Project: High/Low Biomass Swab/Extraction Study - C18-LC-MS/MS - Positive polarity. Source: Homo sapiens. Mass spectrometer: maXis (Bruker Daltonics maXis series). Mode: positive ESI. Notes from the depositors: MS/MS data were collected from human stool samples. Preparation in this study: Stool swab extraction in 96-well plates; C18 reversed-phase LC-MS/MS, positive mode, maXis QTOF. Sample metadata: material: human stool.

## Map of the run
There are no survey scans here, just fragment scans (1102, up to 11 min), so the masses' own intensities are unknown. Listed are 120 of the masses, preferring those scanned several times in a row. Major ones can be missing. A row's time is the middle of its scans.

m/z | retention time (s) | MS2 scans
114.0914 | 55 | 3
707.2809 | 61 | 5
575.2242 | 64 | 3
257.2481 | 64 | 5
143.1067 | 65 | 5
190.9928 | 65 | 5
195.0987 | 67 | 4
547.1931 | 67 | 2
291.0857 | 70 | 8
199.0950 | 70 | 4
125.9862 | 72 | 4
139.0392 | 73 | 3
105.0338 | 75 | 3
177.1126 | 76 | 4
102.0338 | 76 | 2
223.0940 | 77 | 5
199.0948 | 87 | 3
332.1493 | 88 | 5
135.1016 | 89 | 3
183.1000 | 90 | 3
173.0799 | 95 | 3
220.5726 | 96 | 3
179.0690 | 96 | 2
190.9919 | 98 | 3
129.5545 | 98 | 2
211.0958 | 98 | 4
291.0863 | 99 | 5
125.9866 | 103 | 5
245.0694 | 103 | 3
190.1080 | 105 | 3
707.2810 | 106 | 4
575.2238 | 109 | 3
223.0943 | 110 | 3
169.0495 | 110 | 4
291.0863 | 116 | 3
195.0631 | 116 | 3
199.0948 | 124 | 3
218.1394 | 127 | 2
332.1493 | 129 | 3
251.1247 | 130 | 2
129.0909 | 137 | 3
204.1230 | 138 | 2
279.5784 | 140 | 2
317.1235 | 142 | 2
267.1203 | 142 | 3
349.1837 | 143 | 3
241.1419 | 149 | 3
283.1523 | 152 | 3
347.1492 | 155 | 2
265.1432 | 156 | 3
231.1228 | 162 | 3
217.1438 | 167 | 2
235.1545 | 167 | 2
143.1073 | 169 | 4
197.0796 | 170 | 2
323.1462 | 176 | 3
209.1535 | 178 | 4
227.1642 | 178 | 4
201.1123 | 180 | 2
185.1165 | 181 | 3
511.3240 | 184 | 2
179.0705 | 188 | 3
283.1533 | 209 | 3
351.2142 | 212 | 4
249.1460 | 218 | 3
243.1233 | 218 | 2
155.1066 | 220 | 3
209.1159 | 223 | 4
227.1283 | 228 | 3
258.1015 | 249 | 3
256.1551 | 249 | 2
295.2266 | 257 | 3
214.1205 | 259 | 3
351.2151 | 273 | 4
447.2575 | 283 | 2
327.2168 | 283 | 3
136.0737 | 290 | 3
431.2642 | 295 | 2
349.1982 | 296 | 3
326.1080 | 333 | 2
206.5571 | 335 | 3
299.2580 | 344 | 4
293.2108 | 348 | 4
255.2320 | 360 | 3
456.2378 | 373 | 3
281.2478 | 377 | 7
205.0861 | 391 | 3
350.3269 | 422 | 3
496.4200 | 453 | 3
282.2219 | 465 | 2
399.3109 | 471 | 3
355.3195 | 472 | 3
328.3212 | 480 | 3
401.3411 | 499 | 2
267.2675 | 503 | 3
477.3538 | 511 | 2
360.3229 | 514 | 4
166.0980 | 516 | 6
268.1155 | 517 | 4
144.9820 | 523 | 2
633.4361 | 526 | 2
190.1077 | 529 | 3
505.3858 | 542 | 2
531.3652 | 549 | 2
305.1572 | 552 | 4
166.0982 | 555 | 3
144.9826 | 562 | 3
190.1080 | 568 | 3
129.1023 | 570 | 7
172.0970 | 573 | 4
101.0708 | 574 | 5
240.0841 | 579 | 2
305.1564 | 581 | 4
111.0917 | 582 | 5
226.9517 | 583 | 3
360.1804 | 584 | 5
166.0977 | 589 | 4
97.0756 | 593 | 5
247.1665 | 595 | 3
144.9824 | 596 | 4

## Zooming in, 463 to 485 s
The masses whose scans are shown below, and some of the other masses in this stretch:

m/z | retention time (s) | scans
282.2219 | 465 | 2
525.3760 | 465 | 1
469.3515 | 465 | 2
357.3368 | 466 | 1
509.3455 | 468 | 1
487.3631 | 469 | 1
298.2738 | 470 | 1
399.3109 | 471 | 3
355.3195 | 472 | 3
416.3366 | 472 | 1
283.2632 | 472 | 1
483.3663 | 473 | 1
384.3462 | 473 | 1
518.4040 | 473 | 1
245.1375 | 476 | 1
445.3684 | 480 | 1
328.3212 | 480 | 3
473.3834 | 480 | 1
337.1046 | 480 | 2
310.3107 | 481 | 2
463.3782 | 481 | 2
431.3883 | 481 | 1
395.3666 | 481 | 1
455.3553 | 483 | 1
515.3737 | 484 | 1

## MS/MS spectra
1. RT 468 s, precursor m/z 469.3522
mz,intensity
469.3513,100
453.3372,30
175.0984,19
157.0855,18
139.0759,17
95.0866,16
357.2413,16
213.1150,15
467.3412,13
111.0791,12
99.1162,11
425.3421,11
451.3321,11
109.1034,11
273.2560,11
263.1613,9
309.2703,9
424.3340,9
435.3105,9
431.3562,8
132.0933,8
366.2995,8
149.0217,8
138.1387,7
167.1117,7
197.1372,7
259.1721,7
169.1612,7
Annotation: Low-mass fragments fit 99.1162 C7H15+, 95.0866 C7H11+.

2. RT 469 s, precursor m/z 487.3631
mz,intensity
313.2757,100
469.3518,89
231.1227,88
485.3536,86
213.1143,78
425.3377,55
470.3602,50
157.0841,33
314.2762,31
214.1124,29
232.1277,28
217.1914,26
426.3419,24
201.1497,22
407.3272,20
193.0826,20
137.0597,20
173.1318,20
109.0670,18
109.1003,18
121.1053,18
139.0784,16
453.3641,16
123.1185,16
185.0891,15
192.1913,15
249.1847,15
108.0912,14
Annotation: Mass differences fit H2O to 469.3518.

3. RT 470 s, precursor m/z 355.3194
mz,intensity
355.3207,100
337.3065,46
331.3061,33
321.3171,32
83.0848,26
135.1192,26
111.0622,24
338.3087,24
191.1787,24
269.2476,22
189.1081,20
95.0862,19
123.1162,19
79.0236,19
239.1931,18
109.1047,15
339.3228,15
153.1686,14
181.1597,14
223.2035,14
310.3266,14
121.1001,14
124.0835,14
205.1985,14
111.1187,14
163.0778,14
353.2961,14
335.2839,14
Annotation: Ion formula probably C22H43O3+. This scan alone may not settle the call.

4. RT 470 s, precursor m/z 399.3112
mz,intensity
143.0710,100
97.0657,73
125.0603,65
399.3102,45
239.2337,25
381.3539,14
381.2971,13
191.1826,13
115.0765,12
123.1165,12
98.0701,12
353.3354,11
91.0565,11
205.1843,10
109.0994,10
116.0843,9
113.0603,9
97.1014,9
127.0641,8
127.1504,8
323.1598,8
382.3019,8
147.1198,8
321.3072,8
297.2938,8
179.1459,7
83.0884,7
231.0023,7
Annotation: Ion formula probably C23H43O5+. (p = 0.81).
Fragment ions: 97.0657 C6H9O+; 97.1014 C7H13+; 113.0603 C6H9O2+; 115.0765 C6H11O2+; 123.1165 C9H15+; 125.0603 C7H9O2+; 143.0710 C7H11O3+; 381.2971 C23H41O4+; 399.3102 precursor

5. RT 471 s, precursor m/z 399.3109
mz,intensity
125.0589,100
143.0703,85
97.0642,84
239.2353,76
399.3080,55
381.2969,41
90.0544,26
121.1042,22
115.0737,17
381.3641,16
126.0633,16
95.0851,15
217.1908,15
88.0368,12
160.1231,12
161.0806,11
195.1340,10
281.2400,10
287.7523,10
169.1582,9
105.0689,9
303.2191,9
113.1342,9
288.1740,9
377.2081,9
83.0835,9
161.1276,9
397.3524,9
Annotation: Ion formula probably C23H43O5+. (p = 0.83).
Fragment ions: 95.0851 C7H11+; 97.0642 C6H9O+; 105.0689 C8H9+; 125.0589 C7H9O2+; 143.0703 C7H11O3+; 161.0806 C7H13O4+; 169.1582 C11H21O+; 239.2353 C16H31O+; 303.2191 C16H31O5+; 381.2969 C23H41O4+; 399.3080 precursor

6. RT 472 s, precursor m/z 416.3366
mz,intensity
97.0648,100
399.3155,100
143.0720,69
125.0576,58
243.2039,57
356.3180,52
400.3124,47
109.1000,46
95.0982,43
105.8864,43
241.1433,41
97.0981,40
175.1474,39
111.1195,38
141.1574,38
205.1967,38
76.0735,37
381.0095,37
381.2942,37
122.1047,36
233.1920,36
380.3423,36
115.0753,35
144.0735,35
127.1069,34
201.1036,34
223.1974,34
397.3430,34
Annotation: Ion formula probably C23H46NO5+. This ion alone may not settle the call.

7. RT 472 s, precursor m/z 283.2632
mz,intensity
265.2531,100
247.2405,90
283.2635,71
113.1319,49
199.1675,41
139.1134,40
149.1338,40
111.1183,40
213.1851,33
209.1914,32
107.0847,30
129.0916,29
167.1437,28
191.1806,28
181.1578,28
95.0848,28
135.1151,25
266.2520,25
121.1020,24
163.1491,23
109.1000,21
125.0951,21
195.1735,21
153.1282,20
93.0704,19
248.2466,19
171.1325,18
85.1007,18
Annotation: Likely formula C18H34O2 ([M+H]+, ion C18H35O2+). (p = 0.86).
Fragment ions: 85.1007 C6H13+; 93.0704 C7H9+; 95.0848 C7H11+; 107.0847 C8H11+; 109.1000 C8H13+; 111.1183 C8H15+; 113.1319 C8H17+; 121.1020 C9H13+; 125.0951 C8H13O+; 129.0916 C7H13O2+; 149.1338 C11H17+; 153.1282 C10H17O+; 167.1437 C11H19O+; 181.1578 C12H21O+; 195.1735 C13H23O+; 199.1675 C12H23O2+; 209.1914 C14H25O+; 213.1851 C13H25O2+; 247.2405 C18H31+; 265.2531 C18H33O+; 283.2635 precursor

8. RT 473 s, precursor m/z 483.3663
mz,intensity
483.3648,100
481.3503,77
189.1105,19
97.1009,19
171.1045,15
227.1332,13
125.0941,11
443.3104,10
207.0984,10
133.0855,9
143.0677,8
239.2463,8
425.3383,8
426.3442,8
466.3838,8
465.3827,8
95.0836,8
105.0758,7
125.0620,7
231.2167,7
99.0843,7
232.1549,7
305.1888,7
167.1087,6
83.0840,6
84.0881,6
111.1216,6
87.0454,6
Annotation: Ion formula probably C28H51O6+. Possibly formed in the source.

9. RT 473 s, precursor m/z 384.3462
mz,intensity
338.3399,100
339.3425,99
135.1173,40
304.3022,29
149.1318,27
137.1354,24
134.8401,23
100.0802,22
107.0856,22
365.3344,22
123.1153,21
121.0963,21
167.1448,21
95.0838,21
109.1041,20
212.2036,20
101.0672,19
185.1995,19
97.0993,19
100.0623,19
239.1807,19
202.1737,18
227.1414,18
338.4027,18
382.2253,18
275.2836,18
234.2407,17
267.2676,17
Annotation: Ion formula C23H46NO3+; adduct and structure open. This scan alone may not settle the call. Much of the strong signal is not assigned to this ion.

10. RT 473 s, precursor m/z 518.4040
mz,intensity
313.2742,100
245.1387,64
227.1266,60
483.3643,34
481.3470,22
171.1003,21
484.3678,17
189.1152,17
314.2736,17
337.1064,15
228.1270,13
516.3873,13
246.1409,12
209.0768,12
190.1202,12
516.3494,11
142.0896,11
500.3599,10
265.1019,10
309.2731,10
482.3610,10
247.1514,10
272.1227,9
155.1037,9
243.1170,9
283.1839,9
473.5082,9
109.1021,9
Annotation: Ion formula probably C28H56NO7+.
Fragment ions: 109.1021 C8H13+; 171.1003 C9H15O3+; 227.1266 C12H19O4+; 245.1387 C12H21O5+; 313.2742 C19H37O3+; 483.3643 C28H51O6+; 484.3678 C27H50NO6+

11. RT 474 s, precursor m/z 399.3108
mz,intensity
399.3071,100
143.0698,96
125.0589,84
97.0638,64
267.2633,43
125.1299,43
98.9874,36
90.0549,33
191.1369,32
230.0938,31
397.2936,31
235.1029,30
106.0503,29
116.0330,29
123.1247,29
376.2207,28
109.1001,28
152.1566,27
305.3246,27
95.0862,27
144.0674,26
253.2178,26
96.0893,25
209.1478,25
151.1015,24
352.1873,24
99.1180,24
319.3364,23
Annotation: Ion formula probably C23H43O5+. This scan alone may not settle the call. Much of the strong signal is not assigned to this ion.

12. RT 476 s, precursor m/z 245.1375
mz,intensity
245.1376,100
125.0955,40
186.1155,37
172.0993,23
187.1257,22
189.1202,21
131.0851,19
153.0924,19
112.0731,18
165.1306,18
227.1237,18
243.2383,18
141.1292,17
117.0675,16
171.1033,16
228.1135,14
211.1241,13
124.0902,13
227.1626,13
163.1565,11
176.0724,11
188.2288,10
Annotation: Ion formula probably C12H21O5+. Possibly formed in the source.

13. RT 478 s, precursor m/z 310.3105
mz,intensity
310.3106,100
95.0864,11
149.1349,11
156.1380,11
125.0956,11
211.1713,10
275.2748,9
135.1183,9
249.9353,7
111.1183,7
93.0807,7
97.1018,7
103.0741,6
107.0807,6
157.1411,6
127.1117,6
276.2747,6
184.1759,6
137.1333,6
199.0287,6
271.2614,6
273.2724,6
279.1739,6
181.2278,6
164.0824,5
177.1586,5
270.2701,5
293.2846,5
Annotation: A weak lead: FA 20:1 amide, C20H39NO, [M+H]+.

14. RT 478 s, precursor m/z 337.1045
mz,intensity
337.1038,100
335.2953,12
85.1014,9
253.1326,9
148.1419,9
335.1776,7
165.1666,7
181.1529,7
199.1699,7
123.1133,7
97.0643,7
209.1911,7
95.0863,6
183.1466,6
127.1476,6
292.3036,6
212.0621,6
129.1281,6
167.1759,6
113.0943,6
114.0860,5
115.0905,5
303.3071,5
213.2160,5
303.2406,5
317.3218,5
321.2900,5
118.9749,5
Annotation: Ion formula probably C18H18NaO5+. This ion alone may not settle the call.

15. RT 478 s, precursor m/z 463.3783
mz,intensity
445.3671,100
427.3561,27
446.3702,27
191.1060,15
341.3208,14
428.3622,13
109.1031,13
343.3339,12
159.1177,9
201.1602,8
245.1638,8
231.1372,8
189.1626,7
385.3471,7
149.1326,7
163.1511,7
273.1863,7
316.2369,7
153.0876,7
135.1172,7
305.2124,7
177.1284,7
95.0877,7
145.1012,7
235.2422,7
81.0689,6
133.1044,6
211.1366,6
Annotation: Ion formula probably C29H51O4+. (p = 0.81).
Fragment ions: 81.0689 C6H9+; 135.1172 C10H15+; 145.1012 C11H13+; 149.1326 C11H17+; 159.1177 C12H15+; 177.1284 C12H17O+; 189.1626 C14H21+; 191.1060 C12H15O2+; 231.1372 C15H19O2+; 235.2422 C17H31+; 305.2124 C19H29O3+; 341.3208 C25H41+; 343.3339 C25H43+; 385.3471 C27H45O+; 427.3561 C29H47O2+; 445.3671 C29H49O3+

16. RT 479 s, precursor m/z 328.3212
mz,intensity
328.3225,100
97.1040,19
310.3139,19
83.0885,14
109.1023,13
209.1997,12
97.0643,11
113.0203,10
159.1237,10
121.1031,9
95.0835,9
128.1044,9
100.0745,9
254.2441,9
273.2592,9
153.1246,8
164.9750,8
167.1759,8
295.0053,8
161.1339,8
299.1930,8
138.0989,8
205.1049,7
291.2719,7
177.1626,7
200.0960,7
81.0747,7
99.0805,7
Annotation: Ion formula probably C20H42NO2+.

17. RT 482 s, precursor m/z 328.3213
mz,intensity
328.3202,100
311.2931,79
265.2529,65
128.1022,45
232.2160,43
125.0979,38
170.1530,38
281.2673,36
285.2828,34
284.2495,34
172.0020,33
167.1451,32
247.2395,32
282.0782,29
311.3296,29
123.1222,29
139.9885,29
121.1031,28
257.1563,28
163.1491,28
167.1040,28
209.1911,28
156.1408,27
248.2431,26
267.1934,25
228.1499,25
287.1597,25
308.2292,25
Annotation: Ion formula C20H42NO2+; adduct and structure open. Much of the strong signal is not assigned to this ion.

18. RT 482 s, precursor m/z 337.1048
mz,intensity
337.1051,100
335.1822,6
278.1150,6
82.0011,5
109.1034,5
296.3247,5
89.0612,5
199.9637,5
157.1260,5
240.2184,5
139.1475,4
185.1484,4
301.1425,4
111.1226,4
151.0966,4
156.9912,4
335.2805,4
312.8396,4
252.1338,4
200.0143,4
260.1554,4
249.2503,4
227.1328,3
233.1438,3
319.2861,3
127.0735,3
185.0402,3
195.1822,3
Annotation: Ion formula probably C18H18NaO5+. This ion alone may not settle the call.

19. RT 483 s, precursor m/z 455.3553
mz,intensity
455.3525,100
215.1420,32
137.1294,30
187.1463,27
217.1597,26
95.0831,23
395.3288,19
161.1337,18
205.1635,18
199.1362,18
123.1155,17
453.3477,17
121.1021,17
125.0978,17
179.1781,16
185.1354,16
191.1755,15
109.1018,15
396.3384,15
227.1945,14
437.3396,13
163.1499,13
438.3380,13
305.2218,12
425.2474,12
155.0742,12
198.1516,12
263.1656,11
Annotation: Ion formula probably C30H47O3+.

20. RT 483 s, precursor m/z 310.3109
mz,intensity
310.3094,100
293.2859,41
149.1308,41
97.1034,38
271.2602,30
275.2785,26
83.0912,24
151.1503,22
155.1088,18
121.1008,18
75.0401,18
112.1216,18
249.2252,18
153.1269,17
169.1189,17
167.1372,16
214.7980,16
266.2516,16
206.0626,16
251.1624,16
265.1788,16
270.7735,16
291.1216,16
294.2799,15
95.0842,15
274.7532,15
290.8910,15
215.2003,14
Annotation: Ion formula probably C20H40NO+. Much of the strong signal is not assigned to this ion.

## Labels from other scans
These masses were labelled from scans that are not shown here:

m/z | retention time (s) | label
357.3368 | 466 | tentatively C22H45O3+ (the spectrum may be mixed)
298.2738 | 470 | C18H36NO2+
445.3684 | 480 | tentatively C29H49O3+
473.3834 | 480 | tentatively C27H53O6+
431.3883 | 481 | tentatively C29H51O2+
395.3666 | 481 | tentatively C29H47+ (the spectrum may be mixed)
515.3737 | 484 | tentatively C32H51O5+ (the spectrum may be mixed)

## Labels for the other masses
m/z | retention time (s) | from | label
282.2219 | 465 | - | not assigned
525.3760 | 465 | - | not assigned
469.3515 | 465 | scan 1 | not assigned
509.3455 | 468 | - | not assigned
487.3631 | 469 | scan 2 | not assigned
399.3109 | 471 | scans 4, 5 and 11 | tentatively C23H43O5+
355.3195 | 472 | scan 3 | tentatively C22H43O3+
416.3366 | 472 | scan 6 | tentatively C23H46NO5+
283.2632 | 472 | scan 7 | probably C18H34O2 [M+H]+
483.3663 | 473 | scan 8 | tentatively C28H51O6+
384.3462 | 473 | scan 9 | probably C23H46NO3+ (the spectrum may be mixed)
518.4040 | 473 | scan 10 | tentatively C28H56NO7+
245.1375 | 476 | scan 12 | tentatively C12H21O5+
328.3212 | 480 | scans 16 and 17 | tentatively C20H42NO2+
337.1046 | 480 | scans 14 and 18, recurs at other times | tentatively C18H18NaO5+ (perhaps background, or a peak's tail)
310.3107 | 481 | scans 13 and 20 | tentatively FA 20:1 amide, C20H39NO [M+H]+
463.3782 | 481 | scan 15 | tentatively C29H51O4+
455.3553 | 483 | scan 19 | tentatively C30H47O3+